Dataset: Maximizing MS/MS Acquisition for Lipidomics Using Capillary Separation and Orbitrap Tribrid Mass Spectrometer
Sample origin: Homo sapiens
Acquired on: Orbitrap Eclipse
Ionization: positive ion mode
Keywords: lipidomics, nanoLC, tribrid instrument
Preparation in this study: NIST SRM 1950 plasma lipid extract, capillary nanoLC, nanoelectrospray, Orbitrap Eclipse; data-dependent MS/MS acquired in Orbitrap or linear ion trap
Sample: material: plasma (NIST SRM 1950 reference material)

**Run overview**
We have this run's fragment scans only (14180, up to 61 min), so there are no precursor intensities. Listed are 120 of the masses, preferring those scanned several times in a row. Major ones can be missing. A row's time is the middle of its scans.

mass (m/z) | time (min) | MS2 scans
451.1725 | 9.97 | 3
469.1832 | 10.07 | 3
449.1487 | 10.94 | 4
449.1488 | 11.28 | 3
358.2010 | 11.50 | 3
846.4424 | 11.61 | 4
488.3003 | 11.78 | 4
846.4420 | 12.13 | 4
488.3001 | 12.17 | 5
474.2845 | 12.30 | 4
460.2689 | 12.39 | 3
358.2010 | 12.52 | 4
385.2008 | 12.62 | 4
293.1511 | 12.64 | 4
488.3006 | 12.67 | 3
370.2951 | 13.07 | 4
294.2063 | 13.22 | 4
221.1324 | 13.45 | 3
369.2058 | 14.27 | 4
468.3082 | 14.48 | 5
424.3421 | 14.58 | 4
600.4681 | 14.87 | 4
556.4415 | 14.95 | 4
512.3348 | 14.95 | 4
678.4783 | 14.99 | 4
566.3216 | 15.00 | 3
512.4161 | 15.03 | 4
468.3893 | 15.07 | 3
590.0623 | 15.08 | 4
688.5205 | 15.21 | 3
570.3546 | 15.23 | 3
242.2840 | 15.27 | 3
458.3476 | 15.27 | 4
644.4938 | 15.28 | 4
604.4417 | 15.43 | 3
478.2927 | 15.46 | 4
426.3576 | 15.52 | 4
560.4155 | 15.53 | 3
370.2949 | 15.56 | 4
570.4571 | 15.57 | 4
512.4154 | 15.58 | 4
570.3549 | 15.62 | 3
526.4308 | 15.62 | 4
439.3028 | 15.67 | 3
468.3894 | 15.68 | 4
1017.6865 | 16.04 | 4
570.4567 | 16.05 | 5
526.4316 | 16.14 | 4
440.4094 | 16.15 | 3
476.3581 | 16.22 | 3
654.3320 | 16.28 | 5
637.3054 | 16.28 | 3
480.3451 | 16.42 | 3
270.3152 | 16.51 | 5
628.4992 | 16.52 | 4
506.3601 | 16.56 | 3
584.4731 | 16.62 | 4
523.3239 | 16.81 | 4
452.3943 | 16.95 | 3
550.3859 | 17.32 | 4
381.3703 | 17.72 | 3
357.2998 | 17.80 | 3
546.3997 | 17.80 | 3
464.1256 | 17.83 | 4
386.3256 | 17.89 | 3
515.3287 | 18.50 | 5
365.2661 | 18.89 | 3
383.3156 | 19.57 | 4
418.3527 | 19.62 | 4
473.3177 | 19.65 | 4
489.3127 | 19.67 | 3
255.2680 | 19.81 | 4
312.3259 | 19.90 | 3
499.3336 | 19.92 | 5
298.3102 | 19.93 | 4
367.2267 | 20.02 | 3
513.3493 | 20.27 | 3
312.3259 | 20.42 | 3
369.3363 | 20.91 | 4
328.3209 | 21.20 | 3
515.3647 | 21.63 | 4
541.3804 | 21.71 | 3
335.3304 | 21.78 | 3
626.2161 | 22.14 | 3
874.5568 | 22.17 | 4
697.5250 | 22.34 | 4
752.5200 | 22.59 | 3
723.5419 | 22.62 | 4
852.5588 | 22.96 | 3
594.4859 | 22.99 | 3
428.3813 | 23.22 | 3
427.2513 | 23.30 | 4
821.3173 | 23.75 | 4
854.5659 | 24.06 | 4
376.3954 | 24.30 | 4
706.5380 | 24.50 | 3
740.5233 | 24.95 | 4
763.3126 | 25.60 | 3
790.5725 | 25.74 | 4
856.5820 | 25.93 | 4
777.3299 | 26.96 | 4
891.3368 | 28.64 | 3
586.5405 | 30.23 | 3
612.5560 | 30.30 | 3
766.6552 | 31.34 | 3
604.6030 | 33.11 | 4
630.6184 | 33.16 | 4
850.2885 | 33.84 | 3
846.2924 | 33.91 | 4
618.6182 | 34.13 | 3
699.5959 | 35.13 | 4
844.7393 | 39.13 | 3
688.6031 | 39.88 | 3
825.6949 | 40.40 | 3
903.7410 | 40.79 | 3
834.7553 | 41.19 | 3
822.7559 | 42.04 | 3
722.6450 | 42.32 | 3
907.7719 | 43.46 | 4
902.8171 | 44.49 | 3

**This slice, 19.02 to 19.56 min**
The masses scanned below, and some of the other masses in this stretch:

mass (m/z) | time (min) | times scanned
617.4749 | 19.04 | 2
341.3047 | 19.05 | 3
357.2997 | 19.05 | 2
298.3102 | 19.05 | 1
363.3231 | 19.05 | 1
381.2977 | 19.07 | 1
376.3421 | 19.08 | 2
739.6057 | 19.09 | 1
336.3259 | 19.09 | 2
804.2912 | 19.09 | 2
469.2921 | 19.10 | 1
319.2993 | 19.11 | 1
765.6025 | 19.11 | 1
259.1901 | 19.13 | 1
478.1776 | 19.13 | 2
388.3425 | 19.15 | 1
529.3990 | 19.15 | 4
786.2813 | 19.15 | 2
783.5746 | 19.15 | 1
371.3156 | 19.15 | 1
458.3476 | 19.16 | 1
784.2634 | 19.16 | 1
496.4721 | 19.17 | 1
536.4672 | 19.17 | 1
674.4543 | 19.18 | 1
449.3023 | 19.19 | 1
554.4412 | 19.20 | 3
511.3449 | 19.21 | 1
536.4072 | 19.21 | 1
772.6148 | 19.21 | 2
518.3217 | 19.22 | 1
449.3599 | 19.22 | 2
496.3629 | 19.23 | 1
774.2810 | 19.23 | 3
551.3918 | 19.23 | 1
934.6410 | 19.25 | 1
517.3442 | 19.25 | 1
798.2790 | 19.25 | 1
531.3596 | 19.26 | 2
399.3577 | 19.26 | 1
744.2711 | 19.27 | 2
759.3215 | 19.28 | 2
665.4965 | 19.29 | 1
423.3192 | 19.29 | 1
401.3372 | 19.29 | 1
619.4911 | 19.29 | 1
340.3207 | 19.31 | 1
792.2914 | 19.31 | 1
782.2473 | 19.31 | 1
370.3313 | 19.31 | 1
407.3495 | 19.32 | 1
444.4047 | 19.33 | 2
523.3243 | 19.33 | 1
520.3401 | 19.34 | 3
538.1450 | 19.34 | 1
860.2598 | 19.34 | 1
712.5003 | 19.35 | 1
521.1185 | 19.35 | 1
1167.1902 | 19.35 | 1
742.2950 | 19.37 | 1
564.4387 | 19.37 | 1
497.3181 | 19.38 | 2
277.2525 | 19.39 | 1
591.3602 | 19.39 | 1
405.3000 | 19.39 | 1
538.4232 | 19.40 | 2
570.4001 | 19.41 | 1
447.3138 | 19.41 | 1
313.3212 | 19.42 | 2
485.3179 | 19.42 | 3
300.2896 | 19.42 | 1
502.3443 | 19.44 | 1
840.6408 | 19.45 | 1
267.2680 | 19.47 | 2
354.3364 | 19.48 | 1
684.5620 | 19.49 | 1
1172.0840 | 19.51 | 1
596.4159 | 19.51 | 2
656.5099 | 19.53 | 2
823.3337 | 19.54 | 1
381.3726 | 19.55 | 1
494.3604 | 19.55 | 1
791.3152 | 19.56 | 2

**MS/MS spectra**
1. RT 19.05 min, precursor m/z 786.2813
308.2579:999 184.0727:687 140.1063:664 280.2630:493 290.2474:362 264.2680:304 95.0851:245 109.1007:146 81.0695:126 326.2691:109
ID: By mass alone: 140.1063 C8H14NO+, 109.1007 C8H13+, 95.0851 C7H11+, 81.0695 C6H9+. Formula: undetermined. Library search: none.

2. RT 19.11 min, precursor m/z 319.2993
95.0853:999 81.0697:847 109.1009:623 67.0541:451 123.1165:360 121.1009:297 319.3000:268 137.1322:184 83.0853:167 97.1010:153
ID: Ion formula C22H39O+; adduct and structure open. Likely class: Fatty Acyls.
Peak assignments:
  319.3000 C22H39O+ precursor
  137.1322 C10H17+
  123.1165 C9H15+
  121.1009 C9H13+
  109.1009 C8H13+
  97.1010 C7H13+
  95.0853 C7H11+
  83.0853 C6H11+
  81.0697 C6H9+
  67.0541 C5H7+

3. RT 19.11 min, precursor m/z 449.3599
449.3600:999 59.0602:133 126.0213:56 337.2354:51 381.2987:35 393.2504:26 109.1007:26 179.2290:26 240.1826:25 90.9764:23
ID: Tentative composition C26H50NaO4+. This ion alone may not settle the call.

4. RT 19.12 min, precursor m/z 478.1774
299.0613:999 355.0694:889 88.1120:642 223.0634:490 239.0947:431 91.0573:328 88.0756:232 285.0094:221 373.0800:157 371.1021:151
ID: Likely siloxane background ion.

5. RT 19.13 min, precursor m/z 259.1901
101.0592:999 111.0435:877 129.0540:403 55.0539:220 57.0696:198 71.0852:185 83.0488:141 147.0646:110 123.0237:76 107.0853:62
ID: [M+H]+ of C14H26O4; probably Mono(2-ethylhexyl) adipate, CCCCC(CC)COC(=O)CCCCC(=O)O or a near isomer.
Ranked candidates for C14H26O4 [M+H]+:
  Mono(2-ethylhexyl) adipate, CCCCC(CC)COC(=O)CCCCC(=O)O, p=40%
  Diisobutyl adipate, CC(C)COC(=O)CCCCC(=O)OCC(C)C, p=4%
  something else, p=56%
Peak assignments:
  147.0646 C6H11O4+
  129.0540 C6H9O3+
  111.0435 C6H7O2+
  107.0853 C8H11+
  101.0592 C5H9O2+
  83.0488 C5H7O+
  71.0852 C5H11+
  57.0696 C4H9+
  55.0539 C4H7+

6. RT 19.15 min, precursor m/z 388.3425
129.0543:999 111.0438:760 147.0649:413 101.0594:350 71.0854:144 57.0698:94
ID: Ion formula C22H46NO4+; adduct and structure open.
Peak assignments:
  147.0649 C6H11O4+
  129.0543 C6H9O3+
  111.0438 C6H7O2+
  101.0594 C5H9O2+
  71.0854 C5H11+
  57.0698 C4H9+

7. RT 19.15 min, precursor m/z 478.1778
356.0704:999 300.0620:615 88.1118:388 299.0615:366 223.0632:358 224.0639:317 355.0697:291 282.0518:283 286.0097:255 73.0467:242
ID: By mass alone: 88.1118 C5H14N+. Formula: undetermined. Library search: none.

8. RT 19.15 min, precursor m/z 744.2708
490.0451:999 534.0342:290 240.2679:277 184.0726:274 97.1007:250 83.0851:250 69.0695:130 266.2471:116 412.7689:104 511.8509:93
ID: Tentative composition C33H46NO18+. This scan alone may not settle the call.
Peak assignments:
  534.0342 C18H16NO18+
  490.0451 C17H16NO16+
  266.2471 C17H32NO+
  240.2679 C16H34N+
  97.1007 C7H13+
  83.0851 C6H11+
  69.0695 C5H9+

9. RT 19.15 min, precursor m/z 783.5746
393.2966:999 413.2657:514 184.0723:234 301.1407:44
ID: Ion C46H80NaO8+, likely [M+Na]+ of C46H80O8; structure open.
Peak assignments:
  413.2657 C24H38NaO4+
  393.2966 C22H42NaO4+
  301.1407 C16H22NaO4+

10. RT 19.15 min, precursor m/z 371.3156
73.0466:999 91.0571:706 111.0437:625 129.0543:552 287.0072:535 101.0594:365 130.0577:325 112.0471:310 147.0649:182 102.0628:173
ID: Tentatively Di(2-ethylhexyl) adipate, CCCCC(CC)COC(=O)CCCCC(=O)OCC(CC)CCCC (C22H42O4, [M+H]+). Much of the strong signal is not assigned to this ion.

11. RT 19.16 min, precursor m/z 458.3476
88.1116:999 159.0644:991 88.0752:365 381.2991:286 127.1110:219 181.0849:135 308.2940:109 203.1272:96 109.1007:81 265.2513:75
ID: Tentative formulas, best first: C25H48NO6+, score 0.86. Assuming C25H48NO6+: fragments: 381.2991 C23H41O4+, 308.2940 C20H38NO+, 265.2513 C18H33O+, 203.1272 C10H19O4+, 181.0849 C10H13O3+, 159.0644 C7H11O4+, 127.1110 C8H15O+, 109.1007 C8H13+, 88.1116 C5H14N+, 88.0752 C4H10NO+. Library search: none.

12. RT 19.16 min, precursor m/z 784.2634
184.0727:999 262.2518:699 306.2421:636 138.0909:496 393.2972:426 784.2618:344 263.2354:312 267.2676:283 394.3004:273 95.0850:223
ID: By mass alone: 138.0909 C8H12NO+, 95.0850 C7H11+. Formula: undetermined. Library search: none.

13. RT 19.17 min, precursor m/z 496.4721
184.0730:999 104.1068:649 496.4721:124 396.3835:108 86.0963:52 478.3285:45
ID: By mass alone: 104.1068 C5H14NO+, 86.0963 C5H12N+. Commonly read as 104.1068 (choline), though other structures fit. Formula: undetermined. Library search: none.

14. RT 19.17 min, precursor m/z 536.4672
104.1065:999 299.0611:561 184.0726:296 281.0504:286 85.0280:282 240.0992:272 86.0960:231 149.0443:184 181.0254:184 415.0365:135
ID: By mass alone: 149.0443 C5H9O5+, 104.1065 C5H14NO+, 86.0960 C5H12N+, 85.0280 C4H5O2+. Commonly read as 104.1065 (choline), though other structures fit. Formula: undetermined. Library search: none.

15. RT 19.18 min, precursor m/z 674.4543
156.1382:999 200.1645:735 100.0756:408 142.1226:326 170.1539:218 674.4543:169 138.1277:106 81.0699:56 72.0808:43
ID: By mass alone: 170.1539 C10H20NO+, 156.1382 C9H18NO+, 142.1226 C8H16NO+, 138.1277 C9H16N+, 100.0756 C5H10NO+, 81.0699 C6H9+. Formula: undetermined. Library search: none.

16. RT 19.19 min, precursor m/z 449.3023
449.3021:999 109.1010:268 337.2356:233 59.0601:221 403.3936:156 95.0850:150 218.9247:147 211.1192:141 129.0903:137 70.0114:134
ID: A weak lead: LPA 20:0, C23H47O7P, [M+H-H2O]+.

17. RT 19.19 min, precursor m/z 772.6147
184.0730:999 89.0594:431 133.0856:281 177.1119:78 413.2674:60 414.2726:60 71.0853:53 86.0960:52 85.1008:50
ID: By mass alone: 133.0856 C6H13O3+, 89.0594 C4H9O2+, 86.0960 C5H12N+, 71.0853 C5H11+. Commonly read as 133.0856 (polyethylene glycol unit), 89.0594 (polyethylene glycol unit), though other structures fit. Formula: undetermined. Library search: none.

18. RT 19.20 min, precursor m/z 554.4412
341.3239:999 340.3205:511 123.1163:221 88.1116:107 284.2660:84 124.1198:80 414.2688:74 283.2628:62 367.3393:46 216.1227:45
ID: Ion formula C32H60NO6+; adduct and structure open. This scan alone may not settle the call.

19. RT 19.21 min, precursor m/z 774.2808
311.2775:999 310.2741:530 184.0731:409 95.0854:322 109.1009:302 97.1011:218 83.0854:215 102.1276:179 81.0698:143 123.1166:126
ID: By mass alone: 123.1166 C9H15+, 109.1009 C8H13+, 102.1276 C6H16N+, 97.1011 C7H13+, 95.0854 C7H11+, 83.0854 C6H11+, 81.0698 C6H9+. Formula: undetermined. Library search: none.

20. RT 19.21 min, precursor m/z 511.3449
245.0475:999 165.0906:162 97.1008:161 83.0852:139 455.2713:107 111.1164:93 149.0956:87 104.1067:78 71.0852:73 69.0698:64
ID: Ion C29H51O5S+, likely [M+H]+ of C29H50O5S; structure open. Likely class: Prenol lipids.
Ranked candidates for C29H50O5S [M+H]+:
  Cc1c(C)c2c(c(C)c1OS(=O)(=O)O)CCC(C)(CCCC(C)CCCC(C)CCCC(C)C)O2 (in silico), p=19%
  something else, p=81%
Peak assignments:
  245.0475 C10H13O5S+
  165.0906 C10H13O2+
  149.0956 C10H13O+
  111.1164 C8H15+
  97.1008 C7H13+
  83.0852 C6H11+
  71.0852 C5H11+
  69.0698 C5H9+

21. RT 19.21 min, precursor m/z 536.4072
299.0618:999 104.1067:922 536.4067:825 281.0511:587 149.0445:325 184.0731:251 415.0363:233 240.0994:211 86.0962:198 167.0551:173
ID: By mass alone: 104.1067 C5H14NO+, 86.0962 C5H12N+. Commonly read as 104.1067 (choline), though other structures fit. Formula: undetermined. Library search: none.

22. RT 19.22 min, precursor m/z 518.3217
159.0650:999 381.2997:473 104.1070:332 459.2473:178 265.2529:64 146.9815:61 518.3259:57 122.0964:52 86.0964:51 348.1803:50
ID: Probably LPC 16:0, C24H50NO7P, as [M+Na]+.
Peak assignments:
  518.3259 C24H50NNaO7P+ precursor
  459.2473 C21H41NaO7P+ (C3H9N lost)
  381.2997 C23H41O4+
  159.0650 C7H11O4+
  146.9815 C2H5NaO4P+
  122.0964 C8H12N+
  104.1070 C5H14NO+
  86.0964 C5H12N+

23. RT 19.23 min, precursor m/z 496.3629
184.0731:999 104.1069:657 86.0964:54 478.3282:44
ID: Tentative formulas, best first: C28H50NO6+, score 0.82. Assuming C28H50NO6+: peaks explained: 104.1069 C5H14NO+, 86.0964 C5H12N+. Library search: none.

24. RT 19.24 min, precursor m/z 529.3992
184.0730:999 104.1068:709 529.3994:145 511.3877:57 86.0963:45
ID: Tentative formulas, best first: C32H53N2O4+, score 0.89. Assuming C32H53N2O4+: assigned product ions: 511.3877 C32H51N2O3+, 104.1068 C5H14NO+, 86.0963 C5H12N+. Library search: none.

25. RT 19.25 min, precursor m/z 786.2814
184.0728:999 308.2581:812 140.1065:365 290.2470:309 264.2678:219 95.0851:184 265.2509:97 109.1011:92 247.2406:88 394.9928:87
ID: By mass alone: 140.1065 C8H14NO+, 109.1011 C8H13+, 95.0851 C7H11+. Formula: undetermined. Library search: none.

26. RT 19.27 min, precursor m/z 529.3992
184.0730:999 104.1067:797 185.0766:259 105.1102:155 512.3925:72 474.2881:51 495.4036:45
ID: By mass alone: 104.1067 C5H14NO+. Commonly read as 104.1067 (choline), though other structures fit. Tentative formulas, best first: C32H53N2O4+, score 0.18. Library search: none.

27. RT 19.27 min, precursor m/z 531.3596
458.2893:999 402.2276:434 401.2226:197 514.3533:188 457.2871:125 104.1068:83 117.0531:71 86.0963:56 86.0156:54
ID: By mass alone: 104.1068 C5H14NO+, 86.0963 C5H12N+. Formula: undetermined. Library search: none.

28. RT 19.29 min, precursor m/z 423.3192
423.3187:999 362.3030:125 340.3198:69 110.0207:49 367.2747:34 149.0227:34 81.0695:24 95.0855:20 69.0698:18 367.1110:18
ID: Tentative composition C22H44N2NaO4+.
Peak assignments:
  423.3187 C22H44N2NaO4+ precursor
  362.3030 C21H41NNaO2+ (CH3NO2 lost)
  340.3198 C21H42NO2+ (CH2NNaO2 lost)
  110.0207 C3H5NNaO2+
  95.0855 C7H11+
  81.0695 C6H9+
  69.0698 C5H9+

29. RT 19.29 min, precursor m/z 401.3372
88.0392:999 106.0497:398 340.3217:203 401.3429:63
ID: Tentative formulas, best first: C22H45N2O4+, score 0.79. If right, neutral C22H44N2O4, [M+H]+. Assuming C22H45N2O4+: peaks explained: 106.0497 C3H8NO3+, 88.0392 C3H6NO2+. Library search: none.

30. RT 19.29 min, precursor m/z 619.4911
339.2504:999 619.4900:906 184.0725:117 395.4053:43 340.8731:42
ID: Tentative composition C36H68NaO6+.
Peak assignments:
  619.4900 C36H68NaO6+ precursor
  339.2504 C18H36NaO4+

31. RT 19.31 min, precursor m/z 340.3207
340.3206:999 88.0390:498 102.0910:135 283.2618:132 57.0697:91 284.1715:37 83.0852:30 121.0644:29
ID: Ion formula C21H42NO2+; adduct and structure open.
Peak assignments:
  340.3206 C21H42NO2+ precursor
  283.2618 C18H35O2+ (C3H7N lost)
  121.0644 C8H9O+
  102.0910 C5H12NO+
  88.0390 C3H6NO2+
  83.0852 C6H11+
  57.0697 C4H9+

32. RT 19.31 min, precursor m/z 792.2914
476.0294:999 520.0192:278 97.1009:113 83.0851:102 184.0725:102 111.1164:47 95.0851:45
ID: By mass alone: 97.1009 C7H13+, 83.0851 C6H11+. Formula: undetermined. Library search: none.

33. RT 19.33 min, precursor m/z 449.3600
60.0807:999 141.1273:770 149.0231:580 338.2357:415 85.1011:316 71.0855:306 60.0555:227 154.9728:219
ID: Ion formula C26H50NaO4+; adduct and structure open. This ion alone may not settle the call.

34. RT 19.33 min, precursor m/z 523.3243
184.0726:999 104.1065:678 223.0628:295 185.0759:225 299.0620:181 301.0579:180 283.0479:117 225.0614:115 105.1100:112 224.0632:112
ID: By mass alone: 104.1065 C5H14NO+. Commonly read as 104.1065 (choline), though other structures fit. Formula: undetermined. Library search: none.

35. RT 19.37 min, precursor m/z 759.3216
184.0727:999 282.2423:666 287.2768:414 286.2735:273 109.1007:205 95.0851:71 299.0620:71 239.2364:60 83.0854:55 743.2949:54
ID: By mass alone: 109.1007 C8H13+, 95.0851 C7H11+, 83.0854 C6H11+. Formula: undetermined. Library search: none.

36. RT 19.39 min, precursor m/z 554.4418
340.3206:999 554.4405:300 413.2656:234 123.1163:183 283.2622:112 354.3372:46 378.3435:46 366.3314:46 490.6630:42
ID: Tentative composition C32H60NO6+. Likely class: Fatty Acyls. This scan alone may not settle the call.
Peak assignments:
  554.4405 C32H60NO6+ precursor
  340.3206 C21H42NO2+
  283.2622 C18H35O2+
  123.1163 C9H15+

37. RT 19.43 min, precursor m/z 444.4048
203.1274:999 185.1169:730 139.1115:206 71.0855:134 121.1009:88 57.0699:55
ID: Ion formula C26H54NO4+; adduct and structure open.
Peak assignments:
  203.1274 C10H19O4+
  185.1169 C10H17O3+
  139.1115 C9H15O+
  121.1009 C9H13+
  71.0855 C5H11+
  57.0699 C4H9+

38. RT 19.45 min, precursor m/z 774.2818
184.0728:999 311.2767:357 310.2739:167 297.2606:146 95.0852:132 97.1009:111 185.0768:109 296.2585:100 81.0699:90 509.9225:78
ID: By mass alone: 97.1009 C7H13+, 95.0852 C7H11+, 81.0699 C6H9+. Formula: undetermined. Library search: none.

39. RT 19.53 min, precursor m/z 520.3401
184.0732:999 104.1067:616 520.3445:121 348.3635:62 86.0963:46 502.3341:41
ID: Fragments are those of a lysophosphatidylcholine. Mass fits LPC 18:2, C26H50NO7P, as [M+H]+. The chain is known only by its carbons and double bonds.
Peak assignments:
  184.0732 C5H15NO4P+
  104.1067 C5H14NO+
  86.0963 C5H12N+

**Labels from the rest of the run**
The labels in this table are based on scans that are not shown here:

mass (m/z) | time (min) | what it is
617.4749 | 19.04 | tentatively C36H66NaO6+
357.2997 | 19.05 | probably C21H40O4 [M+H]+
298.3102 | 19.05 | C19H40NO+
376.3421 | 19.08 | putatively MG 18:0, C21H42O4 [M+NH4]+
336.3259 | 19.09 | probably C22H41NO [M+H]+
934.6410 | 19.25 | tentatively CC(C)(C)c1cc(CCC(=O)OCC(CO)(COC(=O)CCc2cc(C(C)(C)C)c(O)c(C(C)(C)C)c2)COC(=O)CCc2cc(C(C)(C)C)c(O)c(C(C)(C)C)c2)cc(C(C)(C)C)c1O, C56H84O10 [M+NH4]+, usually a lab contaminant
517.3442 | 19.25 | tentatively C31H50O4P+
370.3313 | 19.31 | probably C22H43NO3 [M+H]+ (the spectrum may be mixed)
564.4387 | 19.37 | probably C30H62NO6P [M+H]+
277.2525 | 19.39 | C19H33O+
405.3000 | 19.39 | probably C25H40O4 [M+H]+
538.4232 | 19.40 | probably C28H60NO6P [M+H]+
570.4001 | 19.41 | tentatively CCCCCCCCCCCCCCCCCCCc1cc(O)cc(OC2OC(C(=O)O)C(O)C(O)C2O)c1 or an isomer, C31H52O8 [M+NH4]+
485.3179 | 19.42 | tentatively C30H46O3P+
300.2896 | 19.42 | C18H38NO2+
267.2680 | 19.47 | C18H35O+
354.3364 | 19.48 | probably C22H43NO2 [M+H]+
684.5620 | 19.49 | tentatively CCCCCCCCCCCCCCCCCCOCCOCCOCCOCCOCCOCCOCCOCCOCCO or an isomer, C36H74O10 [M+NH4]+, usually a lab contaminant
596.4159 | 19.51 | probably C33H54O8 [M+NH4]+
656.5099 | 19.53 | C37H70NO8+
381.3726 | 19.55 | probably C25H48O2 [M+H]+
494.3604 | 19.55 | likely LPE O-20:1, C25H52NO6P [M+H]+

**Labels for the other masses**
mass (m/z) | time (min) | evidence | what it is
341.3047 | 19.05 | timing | probably [M+H-H2O]+ of the molecule that gives 376.3421 (putatively MG 18:0)
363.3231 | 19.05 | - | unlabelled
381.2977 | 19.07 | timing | probably [M+Na]+ of the molecule that gives 376.3421 (putatively MG 18:0)
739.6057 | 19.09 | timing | probably [2M+Na]+ of the molecule that gives 376.3421 (putatively MG 18:0)
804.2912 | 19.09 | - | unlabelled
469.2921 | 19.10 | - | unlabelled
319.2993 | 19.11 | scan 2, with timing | probably [M+H-NH3]+ of the molecule that gives 336.3259 (C22H41NO)
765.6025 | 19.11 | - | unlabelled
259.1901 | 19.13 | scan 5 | likely Mono(2-ethylhexyl) adipate or an isomer, C14H26O4 [M+H]+, usually a lab contaminant
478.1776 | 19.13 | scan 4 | probably a siloxane background ion
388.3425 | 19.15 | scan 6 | C22H46NO4+
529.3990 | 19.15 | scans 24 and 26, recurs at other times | unlabelled (perhaps background, or a peak's tail)
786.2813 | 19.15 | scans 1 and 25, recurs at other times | unlabelled (perhaps background, or a peak's tail)
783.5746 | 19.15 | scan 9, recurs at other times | probably C46H80O8 [M+Na]+ (perhaps background, or a peak's tail)
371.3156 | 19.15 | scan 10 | tentatively Di(2-ethylhexyl) adipate, C22H42O4 [M+H]+ (the spectrum may be mixed), usually a lab contaminant
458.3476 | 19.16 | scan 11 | unlabelled
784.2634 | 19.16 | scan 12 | unlabelled
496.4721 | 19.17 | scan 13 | unlabelled
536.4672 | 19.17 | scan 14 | unlabelled
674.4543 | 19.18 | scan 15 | unlabelled
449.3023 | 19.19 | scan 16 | tentatively LPA 20:0, C23H47O7P [M+H-H2O]+
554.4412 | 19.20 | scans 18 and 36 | probably C32H60NO6+
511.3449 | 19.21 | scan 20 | probably C29H50O5S [M+H]+
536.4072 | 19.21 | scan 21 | unlabelled
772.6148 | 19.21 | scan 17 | unlabelled
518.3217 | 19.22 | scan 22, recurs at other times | likely LPC 16:0, C24H50NO7P [M+Na]+ (perhaps background, or a peak's tail)
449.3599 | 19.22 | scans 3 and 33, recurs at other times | tentatively C26H50NaO4+ (perhaps background, or a peak's tail)
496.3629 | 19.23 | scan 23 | unlabelled
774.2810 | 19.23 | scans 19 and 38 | unlabelled
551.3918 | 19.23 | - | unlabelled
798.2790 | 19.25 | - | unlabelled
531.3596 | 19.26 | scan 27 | unlabelled
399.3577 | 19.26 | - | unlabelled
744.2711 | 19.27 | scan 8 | tentatively C33H46NO18+
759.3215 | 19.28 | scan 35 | unlabelled
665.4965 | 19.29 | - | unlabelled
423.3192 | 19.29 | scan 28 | tentatively C22H44N2NaO4+
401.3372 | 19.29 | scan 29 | unlabelled
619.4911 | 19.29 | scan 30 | tentatively C36H68NaO6+
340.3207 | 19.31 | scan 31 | C21H42NO2+
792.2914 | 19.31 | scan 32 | unlabelled
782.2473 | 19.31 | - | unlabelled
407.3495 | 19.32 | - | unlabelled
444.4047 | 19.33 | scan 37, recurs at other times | C26H54NO4+ (perhaps background, or a peak's tail)
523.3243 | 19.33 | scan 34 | unlabelled
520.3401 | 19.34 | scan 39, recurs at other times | LPC 18:2, C26H50NO7P [M+H]+ (perhaps background, or a peak's tail)
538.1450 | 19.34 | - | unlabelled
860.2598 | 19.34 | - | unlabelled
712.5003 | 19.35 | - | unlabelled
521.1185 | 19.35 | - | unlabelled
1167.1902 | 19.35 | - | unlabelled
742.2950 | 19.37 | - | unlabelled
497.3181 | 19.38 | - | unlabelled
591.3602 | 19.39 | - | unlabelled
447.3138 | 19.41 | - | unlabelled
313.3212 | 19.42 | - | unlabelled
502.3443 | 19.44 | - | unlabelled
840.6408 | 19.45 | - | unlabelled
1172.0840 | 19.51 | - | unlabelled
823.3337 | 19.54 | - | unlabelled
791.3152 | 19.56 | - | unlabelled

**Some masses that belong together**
- At 19.08 min, 4 masses probably come from one molecule, putatively MG 18:0 (C21H42O4): 376.3421 [M+NH4]+, 381.2977 [M+Na]+, 341.3047 [M+H-H2O]+ and 739.6057 [2M+Na]+.
- At 19.09 min, 2 masses probably come from one molecule, C22H41NO: 336.3259 [M+H]+ and 319.2993 [M+H-NH3]+.